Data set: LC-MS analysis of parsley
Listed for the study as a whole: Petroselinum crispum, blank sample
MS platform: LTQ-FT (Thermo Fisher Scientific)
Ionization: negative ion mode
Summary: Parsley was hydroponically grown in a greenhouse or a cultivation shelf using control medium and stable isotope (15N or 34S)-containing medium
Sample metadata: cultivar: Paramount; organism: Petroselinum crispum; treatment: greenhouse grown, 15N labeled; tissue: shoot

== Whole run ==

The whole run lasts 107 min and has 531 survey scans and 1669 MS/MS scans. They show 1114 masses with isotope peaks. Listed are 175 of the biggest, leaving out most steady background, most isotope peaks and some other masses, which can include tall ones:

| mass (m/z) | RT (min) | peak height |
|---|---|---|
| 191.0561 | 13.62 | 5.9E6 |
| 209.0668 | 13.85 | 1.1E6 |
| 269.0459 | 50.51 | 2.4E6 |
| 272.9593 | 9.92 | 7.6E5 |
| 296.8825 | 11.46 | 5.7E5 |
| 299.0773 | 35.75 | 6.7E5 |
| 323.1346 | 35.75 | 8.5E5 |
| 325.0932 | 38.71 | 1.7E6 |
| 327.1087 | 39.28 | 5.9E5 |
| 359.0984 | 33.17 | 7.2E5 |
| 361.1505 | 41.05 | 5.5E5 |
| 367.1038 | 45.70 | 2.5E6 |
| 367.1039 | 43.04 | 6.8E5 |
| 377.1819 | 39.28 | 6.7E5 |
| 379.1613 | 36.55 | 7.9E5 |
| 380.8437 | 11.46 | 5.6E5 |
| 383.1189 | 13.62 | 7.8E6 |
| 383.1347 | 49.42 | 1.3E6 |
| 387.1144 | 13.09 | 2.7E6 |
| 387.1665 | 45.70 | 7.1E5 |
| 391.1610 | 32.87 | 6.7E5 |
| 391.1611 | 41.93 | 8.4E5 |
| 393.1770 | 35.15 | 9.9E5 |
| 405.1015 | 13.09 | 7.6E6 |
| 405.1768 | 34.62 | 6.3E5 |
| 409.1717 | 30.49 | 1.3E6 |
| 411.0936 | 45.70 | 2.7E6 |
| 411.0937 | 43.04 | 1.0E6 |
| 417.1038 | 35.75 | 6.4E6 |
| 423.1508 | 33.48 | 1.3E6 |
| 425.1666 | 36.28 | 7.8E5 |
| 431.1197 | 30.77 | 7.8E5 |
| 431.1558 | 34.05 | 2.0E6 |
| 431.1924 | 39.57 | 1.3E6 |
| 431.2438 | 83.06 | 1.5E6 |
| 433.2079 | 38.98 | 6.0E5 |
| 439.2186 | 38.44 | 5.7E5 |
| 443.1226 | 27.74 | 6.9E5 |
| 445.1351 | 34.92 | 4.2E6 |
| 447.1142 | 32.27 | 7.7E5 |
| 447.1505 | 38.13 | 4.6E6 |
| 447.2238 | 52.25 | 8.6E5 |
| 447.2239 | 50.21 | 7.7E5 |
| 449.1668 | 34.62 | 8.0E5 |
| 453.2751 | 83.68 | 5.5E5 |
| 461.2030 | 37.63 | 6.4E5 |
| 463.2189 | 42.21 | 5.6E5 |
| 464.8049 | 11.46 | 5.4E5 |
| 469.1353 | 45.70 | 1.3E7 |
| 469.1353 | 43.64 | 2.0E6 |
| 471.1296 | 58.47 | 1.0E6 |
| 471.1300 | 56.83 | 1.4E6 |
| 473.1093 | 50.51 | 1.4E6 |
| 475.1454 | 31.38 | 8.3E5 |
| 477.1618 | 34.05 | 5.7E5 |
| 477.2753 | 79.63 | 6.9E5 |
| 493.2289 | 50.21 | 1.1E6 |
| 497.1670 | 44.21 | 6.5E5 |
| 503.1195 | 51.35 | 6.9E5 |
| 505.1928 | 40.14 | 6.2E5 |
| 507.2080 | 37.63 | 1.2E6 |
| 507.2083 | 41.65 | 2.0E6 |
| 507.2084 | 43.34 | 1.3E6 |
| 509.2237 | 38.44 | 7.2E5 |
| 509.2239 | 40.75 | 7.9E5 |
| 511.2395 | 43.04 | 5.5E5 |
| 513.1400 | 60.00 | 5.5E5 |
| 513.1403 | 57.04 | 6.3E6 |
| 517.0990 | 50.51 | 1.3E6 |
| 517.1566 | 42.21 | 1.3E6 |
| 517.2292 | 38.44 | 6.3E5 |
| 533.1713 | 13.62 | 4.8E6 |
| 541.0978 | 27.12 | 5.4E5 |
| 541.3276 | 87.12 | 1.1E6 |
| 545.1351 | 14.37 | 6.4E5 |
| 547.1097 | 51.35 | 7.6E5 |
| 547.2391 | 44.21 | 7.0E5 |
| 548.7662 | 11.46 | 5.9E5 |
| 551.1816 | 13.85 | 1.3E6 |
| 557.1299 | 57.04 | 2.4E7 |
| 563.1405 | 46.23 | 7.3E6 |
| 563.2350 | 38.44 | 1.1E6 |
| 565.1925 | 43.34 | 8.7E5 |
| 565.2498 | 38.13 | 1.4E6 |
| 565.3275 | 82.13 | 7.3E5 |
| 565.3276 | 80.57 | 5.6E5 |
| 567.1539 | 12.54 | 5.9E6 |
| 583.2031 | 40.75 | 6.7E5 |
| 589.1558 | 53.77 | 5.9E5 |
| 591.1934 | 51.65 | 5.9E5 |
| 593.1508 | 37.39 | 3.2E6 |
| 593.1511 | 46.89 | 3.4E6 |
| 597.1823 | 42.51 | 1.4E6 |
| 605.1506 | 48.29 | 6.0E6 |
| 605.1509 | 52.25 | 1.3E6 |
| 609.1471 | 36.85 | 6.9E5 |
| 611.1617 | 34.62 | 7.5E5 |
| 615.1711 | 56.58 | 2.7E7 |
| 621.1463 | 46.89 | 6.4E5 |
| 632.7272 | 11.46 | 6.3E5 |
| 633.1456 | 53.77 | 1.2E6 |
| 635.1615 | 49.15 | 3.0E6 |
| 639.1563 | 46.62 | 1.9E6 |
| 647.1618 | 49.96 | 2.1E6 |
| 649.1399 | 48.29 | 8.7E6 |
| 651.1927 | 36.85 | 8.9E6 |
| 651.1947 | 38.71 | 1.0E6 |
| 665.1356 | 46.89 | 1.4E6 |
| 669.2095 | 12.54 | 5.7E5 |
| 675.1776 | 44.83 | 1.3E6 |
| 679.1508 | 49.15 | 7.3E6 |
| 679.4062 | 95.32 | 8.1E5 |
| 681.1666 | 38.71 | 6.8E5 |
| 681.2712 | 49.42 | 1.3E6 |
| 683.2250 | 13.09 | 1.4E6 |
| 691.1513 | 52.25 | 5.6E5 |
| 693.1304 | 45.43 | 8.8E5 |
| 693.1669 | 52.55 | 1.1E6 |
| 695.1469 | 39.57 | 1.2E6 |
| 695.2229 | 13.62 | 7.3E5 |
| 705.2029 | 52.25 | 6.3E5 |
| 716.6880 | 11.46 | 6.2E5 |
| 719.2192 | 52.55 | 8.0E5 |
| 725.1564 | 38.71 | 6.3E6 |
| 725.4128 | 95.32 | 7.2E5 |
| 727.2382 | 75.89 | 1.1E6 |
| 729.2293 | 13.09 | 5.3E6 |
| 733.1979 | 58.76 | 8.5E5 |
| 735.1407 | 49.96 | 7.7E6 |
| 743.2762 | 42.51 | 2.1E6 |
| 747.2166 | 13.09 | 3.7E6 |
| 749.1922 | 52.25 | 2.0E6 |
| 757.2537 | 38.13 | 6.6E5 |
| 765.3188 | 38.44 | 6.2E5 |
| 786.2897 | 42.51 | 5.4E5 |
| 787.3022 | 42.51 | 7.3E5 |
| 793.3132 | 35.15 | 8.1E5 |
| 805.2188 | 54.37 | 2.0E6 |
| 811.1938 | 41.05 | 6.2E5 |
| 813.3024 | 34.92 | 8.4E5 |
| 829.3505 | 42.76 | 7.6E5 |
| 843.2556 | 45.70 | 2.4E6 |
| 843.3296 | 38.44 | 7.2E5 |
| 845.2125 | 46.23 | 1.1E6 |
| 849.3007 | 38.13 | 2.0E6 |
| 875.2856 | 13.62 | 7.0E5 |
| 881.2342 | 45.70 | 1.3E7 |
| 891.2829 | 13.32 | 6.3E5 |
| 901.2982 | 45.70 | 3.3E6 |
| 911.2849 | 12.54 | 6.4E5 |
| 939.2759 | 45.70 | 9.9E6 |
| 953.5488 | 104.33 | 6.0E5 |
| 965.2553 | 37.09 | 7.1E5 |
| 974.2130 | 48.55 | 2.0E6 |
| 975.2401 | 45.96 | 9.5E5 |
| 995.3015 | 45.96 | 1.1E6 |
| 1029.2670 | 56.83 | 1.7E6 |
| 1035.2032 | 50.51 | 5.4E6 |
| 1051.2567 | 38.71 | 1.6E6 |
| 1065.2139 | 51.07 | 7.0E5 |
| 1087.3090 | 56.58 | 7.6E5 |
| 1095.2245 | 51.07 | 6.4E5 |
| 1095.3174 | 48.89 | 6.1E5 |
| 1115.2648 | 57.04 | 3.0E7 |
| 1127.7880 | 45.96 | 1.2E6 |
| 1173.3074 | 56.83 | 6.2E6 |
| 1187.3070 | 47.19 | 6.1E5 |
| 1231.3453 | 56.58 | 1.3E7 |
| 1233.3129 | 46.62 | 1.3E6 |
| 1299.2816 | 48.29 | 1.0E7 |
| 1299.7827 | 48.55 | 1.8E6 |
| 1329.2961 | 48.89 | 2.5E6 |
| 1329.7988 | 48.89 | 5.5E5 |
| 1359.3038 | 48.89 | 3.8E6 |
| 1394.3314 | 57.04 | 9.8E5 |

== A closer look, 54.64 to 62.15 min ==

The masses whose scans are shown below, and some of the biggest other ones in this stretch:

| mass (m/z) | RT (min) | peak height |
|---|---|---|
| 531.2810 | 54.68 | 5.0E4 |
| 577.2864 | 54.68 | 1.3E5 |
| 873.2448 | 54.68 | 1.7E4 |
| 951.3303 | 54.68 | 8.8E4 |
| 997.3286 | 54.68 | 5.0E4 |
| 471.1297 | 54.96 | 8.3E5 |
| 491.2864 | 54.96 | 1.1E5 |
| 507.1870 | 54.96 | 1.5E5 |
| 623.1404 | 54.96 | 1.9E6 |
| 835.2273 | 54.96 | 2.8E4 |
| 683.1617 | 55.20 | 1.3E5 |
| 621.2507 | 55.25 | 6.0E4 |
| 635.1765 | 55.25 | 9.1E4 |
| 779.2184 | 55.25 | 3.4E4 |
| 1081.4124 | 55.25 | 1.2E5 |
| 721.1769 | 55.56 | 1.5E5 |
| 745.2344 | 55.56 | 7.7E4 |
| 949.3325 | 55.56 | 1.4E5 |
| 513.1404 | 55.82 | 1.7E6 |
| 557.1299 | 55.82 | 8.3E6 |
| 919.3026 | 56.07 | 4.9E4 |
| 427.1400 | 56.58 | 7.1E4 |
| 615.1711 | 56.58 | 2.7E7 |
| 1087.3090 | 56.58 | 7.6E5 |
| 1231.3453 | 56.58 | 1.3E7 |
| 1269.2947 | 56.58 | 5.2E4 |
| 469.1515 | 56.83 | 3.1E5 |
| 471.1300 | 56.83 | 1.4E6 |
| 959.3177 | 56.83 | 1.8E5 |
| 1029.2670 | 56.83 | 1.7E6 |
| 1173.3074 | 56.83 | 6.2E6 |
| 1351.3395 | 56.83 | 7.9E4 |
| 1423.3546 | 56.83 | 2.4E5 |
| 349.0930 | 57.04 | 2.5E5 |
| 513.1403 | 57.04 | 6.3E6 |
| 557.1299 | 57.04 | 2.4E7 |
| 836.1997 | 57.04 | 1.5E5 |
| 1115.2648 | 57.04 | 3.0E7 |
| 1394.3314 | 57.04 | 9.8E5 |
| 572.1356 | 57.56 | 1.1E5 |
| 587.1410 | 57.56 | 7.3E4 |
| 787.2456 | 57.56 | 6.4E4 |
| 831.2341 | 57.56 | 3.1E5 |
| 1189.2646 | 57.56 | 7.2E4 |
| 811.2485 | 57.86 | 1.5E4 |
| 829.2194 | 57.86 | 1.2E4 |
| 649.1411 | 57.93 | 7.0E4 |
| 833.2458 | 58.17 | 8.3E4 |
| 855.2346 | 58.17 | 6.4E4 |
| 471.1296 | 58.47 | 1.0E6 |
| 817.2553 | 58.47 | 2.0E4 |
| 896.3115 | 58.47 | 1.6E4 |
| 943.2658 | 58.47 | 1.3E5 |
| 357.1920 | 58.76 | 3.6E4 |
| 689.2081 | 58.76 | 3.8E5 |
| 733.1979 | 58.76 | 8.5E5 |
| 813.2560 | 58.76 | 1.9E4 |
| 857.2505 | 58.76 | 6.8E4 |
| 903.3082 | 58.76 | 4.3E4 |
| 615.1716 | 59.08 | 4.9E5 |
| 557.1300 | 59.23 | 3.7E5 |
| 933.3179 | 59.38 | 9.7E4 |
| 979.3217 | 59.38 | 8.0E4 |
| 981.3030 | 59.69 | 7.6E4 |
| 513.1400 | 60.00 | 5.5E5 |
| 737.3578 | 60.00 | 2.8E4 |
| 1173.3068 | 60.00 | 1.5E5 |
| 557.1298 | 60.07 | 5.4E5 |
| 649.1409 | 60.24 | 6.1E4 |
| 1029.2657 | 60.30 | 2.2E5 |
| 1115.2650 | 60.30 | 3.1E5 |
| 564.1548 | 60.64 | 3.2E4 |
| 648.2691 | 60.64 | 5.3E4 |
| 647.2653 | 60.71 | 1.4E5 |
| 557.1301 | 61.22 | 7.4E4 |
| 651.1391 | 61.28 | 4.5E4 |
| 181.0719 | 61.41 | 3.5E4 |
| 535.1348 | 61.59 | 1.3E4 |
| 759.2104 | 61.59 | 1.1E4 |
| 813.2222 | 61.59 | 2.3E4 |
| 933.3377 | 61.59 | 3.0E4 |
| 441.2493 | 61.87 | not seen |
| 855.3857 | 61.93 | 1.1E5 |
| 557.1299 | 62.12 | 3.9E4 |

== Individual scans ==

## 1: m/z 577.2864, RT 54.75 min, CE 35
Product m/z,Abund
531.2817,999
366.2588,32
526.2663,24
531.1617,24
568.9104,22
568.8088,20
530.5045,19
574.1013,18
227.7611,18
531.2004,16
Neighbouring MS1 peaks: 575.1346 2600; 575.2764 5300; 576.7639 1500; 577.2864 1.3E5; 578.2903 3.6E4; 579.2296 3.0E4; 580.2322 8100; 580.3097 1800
Best ion formula, uncertain: C27H45O13-. Confidence 0.71.

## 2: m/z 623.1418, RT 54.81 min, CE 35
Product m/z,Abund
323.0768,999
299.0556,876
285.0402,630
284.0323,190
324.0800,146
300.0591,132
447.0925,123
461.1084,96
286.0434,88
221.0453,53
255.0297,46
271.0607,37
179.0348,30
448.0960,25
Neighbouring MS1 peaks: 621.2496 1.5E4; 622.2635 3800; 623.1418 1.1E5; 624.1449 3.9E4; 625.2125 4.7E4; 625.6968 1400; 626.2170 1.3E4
Assigned product ions: 323.0768 C15H15O8-, 299.0556 C16H11O6-, 285.0402 C15H9O6-. The ion is C31H27O14-. Confidence 0.99.

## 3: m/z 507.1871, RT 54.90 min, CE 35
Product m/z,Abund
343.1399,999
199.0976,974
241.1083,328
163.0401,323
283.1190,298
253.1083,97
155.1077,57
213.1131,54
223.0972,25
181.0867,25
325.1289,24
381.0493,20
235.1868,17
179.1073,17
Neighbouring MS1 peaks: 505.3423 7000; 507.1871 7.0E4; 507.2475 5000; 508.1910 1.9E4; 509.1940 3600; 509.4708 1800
C25H31O11-; most likely C25H32O11 as [M-H]-. No structure assigned. Confidence 0.90.

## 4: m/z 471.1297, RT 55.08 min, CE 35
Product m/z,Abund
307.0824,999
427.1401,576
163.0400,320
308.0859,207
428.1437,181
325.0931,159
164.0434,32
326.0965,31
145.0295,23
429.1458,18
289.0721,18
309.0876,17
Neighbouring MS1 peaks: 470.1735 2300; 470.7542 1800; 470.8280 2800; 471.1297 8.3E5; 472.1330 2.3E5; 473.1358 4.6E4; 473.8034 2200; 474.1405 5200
Assigned ions: 427.1401 C23H23O8-, 325.0931 C15H17O8-, 307.0824 C15H15O7-, 163.0400 C9H7O3-. The ion is C24H23O10-. Confidence 1.00.

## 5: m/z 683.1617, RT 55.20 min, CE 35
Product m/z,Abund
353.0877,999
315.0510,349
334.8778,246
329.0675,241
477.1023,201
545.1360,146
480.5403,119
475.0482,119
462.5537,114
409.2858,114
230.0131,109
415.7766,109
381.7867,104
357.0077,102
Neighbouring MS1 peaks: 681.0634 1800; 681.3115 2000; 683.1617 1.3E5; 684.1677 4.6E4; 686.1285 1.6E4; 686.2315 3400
Fragments: 353.0877 C16H17O9-, 329.0675 C17H13O7-, 315.0510 C16H11O7-. Best ion formula, uncertain: C33H31O16-. Confidence 0.88.

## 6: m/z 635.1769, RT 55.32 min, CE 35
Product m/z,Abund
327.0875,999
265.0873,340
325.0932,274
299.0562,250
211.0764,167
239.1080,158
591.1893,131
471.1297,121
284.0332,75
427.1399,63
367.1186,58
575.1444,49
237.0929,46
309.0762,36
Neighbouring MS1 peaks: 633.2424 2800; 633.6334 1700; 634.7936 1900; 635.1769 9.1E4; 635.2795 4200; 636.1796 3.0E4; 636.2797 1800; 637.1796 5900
Assigned product ions: 327.0875 C18H15O6-, 325.0932 C15H17O8-, 265.0873 C17H13O3-. Best ion formula, uncertain: C33H31O13-. Confidence 0.54.

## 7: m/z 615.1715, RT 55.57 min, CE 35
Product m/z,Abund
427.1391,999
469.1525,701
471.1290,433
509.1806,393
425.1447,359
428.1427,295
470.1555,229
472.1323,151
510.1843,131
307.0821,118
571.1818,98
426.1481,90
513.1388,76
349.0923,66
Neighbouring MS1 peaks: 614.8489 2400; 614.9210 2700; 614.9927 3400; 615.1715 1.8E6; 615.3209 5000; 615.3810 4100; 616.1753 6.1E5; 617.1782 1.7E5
Assigned ions: 509.1806 C28H29O9-, 471.1290 C24H23O10-, 469.1525 C25H25O9-, 427.1391 C23H23O8-. C30H31O14-; most likely C30H32O14 as [M-H]-. No structure assigned. Confidence 0.93.

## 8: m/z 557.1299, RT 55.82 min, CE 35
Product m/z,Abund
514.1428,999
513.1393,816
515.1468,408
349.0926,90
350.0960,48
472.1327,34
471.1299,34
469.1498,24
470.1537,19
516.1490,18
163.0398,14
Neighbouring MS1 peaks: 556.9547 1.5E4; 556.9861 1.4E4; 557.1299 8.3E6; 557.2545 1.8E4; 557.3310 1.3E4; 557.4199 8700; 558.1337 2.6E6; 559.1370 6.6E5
C27H25O13-; most likely C27H26O13 as [M-H]-. No structure assigned. Much of the strong signal is not assigned to this ion.

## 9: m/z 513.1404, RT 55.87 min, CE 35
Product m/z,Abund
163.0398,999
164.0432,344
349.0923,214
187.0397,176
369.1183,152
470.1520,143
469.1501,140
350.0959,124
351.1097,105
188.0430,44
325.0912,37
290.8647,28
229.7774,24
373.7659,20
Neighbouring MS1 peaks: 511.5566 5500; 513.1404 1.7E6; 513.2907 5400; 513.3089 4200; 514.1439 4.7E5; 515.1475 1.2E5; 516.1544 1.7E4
Comes out with scan 8, whose fragments include this mass, so it may be a piece broken off in the ion source. Going by this scan only: Assigned product ions: 469.1501 C25H25O9-, 349.0923 C17H17O8-, 187.0397 C11H7O3-, 163.0398 C9H7O3-. The ion is C26H25O11-. Confidence 0.93.

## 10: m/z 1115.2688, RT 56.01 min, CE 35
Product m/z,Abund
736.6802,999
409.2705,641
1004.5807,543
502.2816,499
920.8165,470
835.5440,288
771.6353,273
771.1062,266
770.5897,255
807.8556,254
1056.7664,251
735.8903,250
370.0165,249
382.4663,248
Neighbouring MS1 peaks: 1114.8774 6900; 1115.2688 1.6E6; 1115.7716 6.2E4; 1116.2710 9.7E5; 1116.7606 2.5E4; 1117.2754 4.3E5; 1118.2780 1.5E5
Best ion formula, uncertain: C54H51O26-. Another ion of the same compound would help confirm this. Much of the strong signal is not assigned to this ion.

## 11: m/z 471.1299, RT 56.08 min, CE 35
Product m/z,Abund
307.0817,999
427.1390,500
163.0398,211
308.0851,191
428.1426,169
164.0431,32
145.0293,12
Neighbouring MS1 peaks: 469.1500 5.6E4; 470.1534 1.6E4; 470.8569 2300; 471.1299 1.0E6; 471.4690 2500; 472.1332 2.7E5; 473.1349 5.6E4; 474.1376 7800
Fragments: 427.1390 C23H23O8-, 307.0817 C15H15O7-, 163.0398 C9H7O3-. The ion is C24H23O10-. Confidence 1.00.

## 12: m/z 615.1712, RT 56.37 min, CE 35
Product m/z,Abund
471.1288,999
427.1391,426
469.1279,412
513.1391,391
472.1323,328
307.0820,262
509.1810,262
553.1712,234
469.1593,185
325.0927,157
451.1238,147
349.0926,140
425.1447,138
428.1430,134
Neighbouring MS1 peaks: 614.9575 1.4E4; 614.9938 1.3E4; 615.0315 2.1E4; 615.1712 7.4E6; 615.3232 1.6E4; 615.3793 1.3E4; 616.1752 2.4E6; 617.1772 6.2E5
Fragments: 471.1288 C24H23O10-, 427.1391 C23H23O8-. C30H31O14-; most likely C30H32O14 as [M-H]-. No structure assigned. Confidence 0.95.
Ranked candidates for C30H32O14 [M-H]-: CC(O)(CC(=O)O)CC(=O)OCC1OC(OC(=O)C=Cc2ccc(O)cc2)C(OC(=O)C=Cc2ccc(O)cc2)C(O)C1O (in silico): 0.13; something else: 0.87

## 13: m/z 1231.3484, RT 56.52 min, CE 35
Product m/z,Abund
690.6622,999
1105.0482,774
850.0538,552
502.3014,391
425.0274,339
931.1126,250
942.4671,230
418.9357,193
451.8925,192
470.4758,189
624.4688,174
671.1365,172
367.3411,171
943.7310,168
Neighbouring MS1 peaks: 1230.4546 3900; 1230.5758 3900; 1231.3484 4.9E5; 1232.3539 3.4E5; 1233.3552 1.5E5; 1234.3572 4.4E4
The ion is C60H63O28-. Another ion of the same compound would help confirm this. Much of the strong signal is not assigned to this ion.

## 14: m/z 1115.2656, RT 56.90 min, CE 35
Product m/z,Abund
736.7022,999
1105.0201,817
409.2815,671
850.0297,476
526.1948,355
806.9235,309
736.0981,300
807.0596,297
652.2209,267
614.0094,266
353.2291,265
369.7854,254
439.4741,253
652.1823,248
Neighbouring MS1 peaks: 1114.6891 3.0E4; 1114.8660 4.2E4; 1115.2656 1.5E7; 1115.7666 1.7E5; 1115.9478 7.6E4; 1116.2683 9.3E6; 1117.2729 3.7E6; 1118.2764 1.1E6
Best ion formula, uncertain: C54H51O26-. Another ion of the same compound would help confirm this. Much of the strong signal is not assigned to this ion.

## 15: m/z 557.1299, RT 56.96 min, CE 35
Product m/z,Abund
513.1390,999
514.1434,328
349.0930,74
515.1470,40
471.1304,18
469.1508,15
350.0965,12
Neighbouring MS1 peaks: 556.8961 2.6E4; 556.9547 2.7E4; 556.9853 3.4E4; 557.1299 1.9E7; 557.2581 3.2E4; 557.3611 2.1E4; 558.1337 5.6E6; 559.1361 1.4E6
Peaks explained: 513.1390 C26H25O11-, 349.0930 C17H17O8-. C27H25O13-; most likely C27H26O13 as [M-H]-. No structure assigned. Confidence 0.75.

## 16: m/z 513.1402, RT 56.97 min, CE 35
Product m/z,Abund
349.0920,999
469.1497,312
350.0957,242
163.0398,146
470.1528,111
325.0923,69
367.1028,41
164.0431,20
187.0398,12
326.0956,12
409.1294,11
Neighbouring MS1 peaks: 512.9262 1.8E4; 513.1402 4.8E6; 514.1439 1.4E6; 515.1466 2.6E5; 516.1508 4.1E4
Appears at about the same time as scan 15, which has this ion among its fragments, so it may be a piece formed before the scan. Without that clue: Assigned product ions: 469.1497 C25H25O9-, 349.0920 C17H17O8-, 325.0923 C15H17O8-, 163.0398 C9H7O3-. The ion is C26H25O11-. Confidence 0.99.

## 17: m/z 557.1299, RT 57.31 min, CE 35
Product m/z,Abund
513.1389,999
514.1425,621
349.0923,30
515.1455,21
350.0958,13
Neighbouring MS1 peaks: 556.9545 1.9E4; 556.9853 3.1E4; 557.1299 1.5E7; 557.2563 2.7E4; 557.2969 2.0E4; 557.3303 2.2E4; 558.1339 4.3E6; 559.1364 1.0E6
C27H25O13-; most likely C27H26O13 as [M-H]-. No structure assigned. Confidence 0.75.

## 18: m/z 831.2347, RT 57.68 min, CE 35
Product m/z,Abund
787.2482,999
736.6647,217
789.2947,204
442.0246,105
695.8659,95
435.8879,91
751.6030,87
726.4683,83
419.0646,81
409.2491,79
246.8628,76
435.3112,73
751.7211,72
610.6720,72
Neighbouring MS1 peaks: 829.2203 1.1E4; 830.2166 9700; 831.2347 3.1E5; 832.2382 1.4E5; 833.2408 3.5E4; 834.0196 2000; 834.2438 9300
Best ion formula, uncertain: C39H43O20-. Confidence 0.59.

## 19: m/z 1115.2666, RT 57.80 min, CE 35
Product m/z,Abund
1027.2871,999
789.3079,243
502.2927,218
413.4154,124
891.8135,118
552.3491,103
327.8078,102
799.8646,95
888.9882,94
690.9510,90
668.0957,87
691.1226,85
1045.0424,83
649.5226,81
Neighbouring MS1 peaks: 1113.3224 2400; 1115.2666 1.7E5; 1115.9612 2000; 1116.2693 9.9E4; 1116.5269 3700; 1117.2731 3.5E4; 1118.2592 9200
Best ion formula, uncertain: C54H51O26-. Another ion of the same compound would help confirm this. Confidence 0.73.

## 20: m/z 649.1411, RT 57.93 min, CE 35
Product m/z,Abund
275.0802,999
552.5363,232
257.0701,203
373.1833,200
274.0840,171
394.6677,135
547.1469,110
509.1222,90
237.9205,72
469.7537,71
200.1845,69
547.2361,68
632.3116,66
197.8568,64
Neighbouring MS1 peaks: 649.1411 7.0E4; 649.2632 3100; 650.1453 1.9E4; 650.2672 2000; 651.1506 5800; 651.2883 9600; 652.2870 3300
Best ion formula, uncertain: C29H29O17-. Much of the strong signal is not assigned to this ion.

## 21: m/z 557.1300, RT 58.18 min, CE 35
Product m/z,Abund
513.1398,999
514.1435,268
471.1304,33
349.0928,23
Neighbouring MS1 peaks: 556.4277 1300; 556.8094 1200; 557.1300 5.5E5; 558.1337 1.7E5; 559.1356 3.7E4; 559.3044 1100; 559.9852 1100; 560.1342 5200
C27H25O13-; most likely C27H26O13 as [M-H]-. No structure assigned. Confidence 0.75.

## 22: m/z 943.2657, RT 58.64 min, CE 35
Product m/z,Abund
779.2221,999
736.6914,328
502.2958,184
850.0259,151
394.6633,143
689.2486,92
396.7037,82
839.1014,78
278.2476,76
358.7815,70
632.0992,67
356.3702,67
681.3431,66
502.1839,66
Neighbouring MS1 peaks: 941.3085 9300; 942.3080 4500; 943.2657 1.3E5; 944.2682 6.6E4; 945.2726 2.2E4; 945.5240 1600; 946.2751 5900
Best ion formula, uncertain: C48H47O20-. Confidence 0.66.

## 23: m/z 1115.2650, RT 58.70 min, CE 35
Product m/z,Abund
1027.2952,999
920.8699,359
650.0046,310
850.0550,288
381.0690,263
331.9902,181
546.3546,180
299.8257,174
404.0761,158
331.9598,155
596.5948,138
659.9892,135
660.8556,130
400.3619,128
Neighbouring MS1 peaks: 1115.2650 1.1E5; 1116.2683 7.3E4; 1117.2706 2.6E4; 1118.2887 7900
Best ion formula, uncertain: C54H51O26-. Another ion of the same compound would help confirm this.

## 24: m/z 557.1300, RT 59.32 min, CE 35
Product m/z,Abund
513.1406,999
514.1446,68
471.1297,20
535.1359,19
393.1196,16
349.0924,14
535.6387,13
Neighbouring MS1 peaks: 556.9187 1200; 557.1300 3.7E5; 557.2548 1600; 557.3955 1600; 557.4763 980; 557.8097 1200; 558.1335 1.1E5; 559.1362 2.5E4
C27H25O13-; most likely C27H26O13 as [M-H]-. No structure assigned. Confidence 0.75.

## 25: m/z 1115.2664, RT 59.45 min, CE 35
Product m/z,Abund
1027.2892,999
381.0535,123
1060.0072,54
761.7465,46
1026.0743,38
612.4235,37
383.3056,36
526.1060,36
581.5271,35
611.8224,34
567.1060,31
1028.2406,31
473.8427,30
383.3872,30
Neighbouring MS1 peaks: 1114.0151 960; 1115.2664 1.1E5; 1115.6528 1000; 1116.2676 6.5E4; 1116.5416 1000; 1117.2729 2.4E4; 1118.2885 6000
Best ion formula, uncertain: C54H51O26-. Another ion of the same compound would help confirm this. Confidence 0.58.

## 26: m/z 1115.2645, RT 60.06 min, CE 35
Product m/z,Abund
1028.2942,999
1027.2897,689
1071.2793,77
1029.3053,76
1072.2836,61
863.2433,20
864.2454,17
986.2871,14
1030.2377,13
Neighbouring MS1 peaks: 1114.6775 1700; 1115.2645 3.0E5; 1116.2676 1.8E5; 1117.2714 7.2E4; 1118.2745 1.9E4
Best ion formula, uncertain: C54H51O26-. Another ion of the same compound would help confirm this. Much of the strong signal is not assigned to this ion.

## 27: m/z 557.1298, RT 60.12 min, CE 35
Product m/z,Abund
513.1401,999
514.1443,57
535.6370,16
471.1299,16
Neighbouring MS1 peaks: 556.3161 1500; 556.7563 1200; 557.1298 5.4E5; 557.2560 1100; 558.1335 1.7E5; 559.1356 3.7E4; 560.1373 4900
C27H25O13-; most likely C27H26O13 as [M-H]-. No structure assigned. Confidence 0.75.

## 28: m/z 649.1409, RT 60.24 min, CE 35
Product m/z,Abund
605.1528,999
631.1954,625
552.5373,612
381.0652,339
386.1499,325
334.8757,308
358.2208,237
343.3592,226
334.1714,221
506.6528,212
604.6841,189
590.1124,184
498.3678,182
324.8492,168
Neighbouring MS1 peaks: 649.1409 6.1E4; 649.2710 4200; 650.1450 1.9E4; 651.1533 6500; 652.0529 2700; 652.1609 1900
Best ion formula, uncertain: C29H29O17-. Much of the strong signal is not assigned to this ion.

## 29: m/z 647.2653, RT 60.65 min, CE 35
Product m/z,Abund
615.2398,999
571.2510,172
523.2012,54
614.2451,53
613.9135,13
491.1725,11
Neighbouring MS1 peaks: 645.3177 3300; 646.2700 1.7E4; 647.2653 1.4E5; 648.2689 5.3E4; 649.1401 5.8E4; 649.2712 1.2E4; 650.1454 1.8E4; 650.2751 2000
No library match. Formula candidates: C28H43N2O15- 0.19. Losses from the precursor: CH4O to 615.2398.

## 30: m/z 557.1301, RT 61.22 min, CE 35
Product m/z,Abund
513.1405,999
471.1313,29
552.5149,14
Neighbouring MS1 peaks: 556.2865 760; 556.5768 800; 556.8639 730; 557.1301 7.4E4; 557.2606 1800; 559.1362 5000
Best ion formula, uncertain: C27H25O13-. Confidence 0.72.

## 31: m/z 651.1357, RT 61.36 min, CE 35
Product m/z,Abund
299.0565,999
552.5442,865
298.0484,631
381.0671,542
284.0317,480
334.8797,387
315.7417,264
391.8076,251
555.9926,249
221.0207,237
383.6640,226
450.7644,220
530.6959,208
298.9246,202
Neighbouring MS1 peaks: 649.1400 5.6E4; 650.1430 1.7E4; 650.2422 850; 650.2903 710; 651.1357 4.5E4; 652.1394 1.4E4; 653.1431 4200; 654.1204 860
Fragments: 381.0671 C13H17O13-, 299.0565 C16H11O6-. Best ion formula, uncertain: C32H27O15-. Much of the strong signal is not assigned to this ion.

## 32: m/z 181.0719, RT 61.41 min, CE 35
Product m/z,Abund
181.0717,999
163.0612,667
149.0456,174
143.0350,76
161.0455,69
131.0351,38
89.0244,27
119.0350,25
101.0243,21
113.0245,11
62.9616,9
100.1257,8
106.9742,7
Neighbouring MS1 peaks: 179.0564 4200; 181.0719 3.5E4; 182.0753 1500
Assigned ions: 163.0612 C6H11O5-, 149.0456 C5H9O5-, 131.0351 C5H7O4-. [M-H]- of C6H14O6; probably Mannitol, OCC(O)C(O)C(O)C(O)CO or a near isomer. Confidence 0.89.

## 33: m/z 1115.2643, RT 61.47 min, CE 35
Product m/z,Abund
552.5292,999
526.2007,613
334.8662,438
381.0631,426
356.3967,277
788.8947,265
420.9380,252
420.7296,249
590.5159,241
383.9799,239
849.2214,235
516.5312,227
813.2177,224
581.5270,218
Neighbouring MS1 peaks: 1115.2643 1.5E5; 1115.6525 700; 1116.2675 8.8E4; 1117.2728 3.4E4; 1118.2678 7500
Best ion formula, uncertain: C54H51O26-. Another ion of the same compound would help confirm this. Much of the strong signal is not assigned to this ion.

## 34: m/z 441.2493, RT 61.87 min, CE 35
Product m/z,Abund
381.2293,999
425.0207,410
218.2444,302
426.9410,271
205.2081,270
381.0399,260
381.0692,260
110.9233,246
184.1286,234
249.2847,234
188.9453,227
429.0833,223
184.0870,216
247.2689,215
Best ion formula, uncertain: C23H37O8-. Much of the strong signal is not assigned to this ion.

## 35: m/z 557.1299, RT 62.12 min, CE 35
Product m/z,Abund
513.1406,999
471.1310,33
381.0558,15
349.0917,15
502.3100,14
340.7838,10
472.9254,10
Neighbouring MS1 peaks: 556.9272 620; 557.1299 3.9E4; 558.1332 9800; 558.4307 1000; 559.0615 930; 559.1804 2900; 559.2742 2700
C27H25O13-; most likely C27H26O13 as [M-H]-. No structure assigned. Confidence 0.74.

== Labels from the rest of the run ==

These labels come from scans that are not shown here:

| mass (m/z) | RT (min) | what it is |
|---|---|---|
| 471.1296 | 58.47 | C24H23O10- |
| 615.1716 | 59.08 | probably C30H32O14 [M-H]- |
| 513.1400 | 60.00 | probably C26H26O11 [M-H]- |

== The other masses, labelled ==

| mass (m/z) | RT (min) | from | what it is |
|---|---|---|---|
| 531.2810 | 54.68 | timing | probably an in-source fragment of the molecule that gives 577.2864 (tentatively C27H45O13-) |
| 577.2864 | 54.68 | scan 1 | tentatively C27H45O13- |
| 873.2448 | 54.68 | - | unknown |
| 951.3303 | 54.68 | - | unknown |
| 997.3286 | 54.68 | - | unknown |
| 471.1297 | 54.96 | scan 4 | C24H23O10- |
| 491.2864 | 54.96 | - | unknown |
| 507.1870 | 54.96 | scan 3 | probably C25H32O11 [M-H]- |
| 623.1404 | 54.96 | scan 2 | C31H27O14- |
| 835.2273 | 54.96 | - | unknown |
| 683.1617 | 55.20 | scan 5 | tentatively C33H31O16- |
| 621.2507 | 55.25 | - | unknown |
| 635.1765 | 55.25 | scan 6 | tentatively C33H31O13- |
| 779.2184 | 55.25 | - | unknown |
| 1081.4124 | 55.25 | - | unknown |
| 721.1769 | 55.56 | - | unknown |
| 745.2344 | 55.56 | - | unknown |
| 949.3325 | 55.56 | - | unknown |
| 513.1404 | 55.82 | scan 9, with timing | C26H25O11-, probably an in-source fragment of the molecule that gives 557.1299 (C27H26O13) |
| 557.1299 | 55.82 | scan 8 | probably C27H26O13 [M-H]- (the spectrum may be mixed) |
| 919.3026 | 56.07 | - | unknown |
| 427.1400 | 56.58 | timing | probably an in-source fragment of the molecule that gives 615.1711 (C30H32O14) |
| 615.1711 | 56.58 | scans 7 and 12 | probably C30H32O14 [M-H]- |
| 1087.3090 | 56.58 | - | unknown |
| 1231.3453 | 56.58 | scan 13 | probably C60H63O28- (the spectrum may be mixed) |
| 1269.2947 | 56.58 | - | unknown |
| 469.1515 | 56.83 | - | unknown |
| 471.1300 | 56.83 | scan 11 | C24H23O10- |
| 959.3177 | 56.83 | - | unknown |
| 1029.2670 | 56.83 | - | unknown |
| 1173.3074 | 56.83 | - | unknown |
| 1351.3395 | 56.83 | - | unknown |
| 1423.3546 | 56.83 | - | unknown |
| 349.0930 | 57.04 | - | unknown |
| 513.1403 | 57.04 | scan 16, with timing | C26H25O11-, probably an in-source fragment of the molecule that gives 557.1299 (C27H26O13) |
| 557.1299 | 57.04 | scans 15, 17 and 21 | probably C27H26O13 [M-H]- |
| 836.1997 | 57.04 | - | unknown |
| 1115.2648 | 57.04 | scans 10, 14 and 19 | tentatively C54H51O26- (the spectrum may be mixed) |
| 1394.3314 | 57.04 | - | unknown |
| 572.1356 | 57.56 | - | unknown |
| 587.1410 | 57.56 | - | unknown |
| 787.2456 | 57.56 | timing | probably an in-source fragment of the molecule that gives 831.2341 (tentatively C39H43O20-) |
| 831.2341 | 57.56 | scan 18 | tentatively C39H43O20- |
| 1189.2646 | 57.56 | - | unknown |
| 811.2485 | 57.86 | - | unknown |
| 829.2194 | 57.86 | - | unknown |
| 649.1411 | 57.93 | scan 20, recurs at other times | tentatively C29H29O17- (the spectrum may be mixed) (perhaps background, or a peak's tail) |
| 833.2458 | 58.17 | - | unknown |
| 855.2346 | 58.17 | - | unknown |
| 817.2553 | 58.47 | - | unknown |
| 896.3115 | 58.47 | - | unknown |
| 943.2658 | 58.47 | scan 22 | tentatively C48H47O20- |
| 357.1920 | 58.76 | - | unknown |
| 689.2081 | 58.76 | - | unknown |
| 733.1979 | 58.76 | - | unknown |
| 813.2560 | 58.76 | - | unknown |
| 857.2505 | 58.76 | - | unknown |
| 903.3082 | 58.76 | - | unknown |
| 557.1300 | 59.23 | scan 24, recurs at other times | probably C27H26O13 [M-H]- (perhaps background, or a peak's tail) |
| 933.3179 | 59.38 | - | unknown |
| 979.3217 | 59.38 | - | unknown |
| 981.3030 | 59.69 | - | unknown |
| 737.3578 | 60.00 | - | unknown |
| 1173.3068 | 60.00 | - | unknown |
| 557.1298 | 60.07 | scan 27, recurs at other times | probably C27H26O13 [M-H]- (perhaps background, or a peak's tail) |
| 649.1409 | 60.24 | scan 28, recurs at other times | tentatively C29H29O17- (the spectrum may be mixed) (perhaps background, or a peak's tail) |
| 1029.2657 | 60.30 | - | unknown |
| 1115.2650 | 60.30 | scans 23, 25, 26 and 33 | tentatively C54H51O26- |
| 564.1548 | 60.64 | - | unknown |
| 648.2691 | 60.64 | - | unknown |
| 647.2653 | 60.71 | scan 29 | unknown |
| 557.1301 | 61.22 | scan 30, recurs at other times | tentatively C27H25O13- (perhaps background, or a peak's tail) |
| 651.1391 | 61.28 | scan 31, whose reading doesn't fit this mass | unknown |
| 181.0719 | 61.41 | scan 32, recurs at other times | likely Mannitol or an isomer, C6H14O6 [M-H]- (perhaps background, or a peak's tail) |
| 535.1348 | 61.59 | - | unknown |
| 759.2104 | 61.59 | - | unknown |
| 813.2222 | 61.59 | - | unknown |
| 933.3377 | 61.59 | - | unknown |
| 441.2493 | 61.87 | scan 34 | tentatively C23H37O8- (the spectrum may be mixed) (not in the survey scan, so doubtful) |
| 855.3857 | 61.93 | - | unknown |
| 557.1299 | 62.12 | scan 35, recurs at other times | probably C27H26O13 [M-H]- (perhaps background, or a peak's tail) |

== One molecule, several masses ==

- At 55.82 min, 2 masses probably come from one molecule, C27H26O13: 557.1299 [M-H]- and 513.1404 fragment.
- At 56.58 min, 2 masses probably come from one molecule, C30H32O14: 615.1711 [M-H]- and 427.1400 fragment.
- At 57.04 min, 2 masses probably come from one molecule, C27H26O13: 557.1299 [M-H]- and 513.1403 fragment.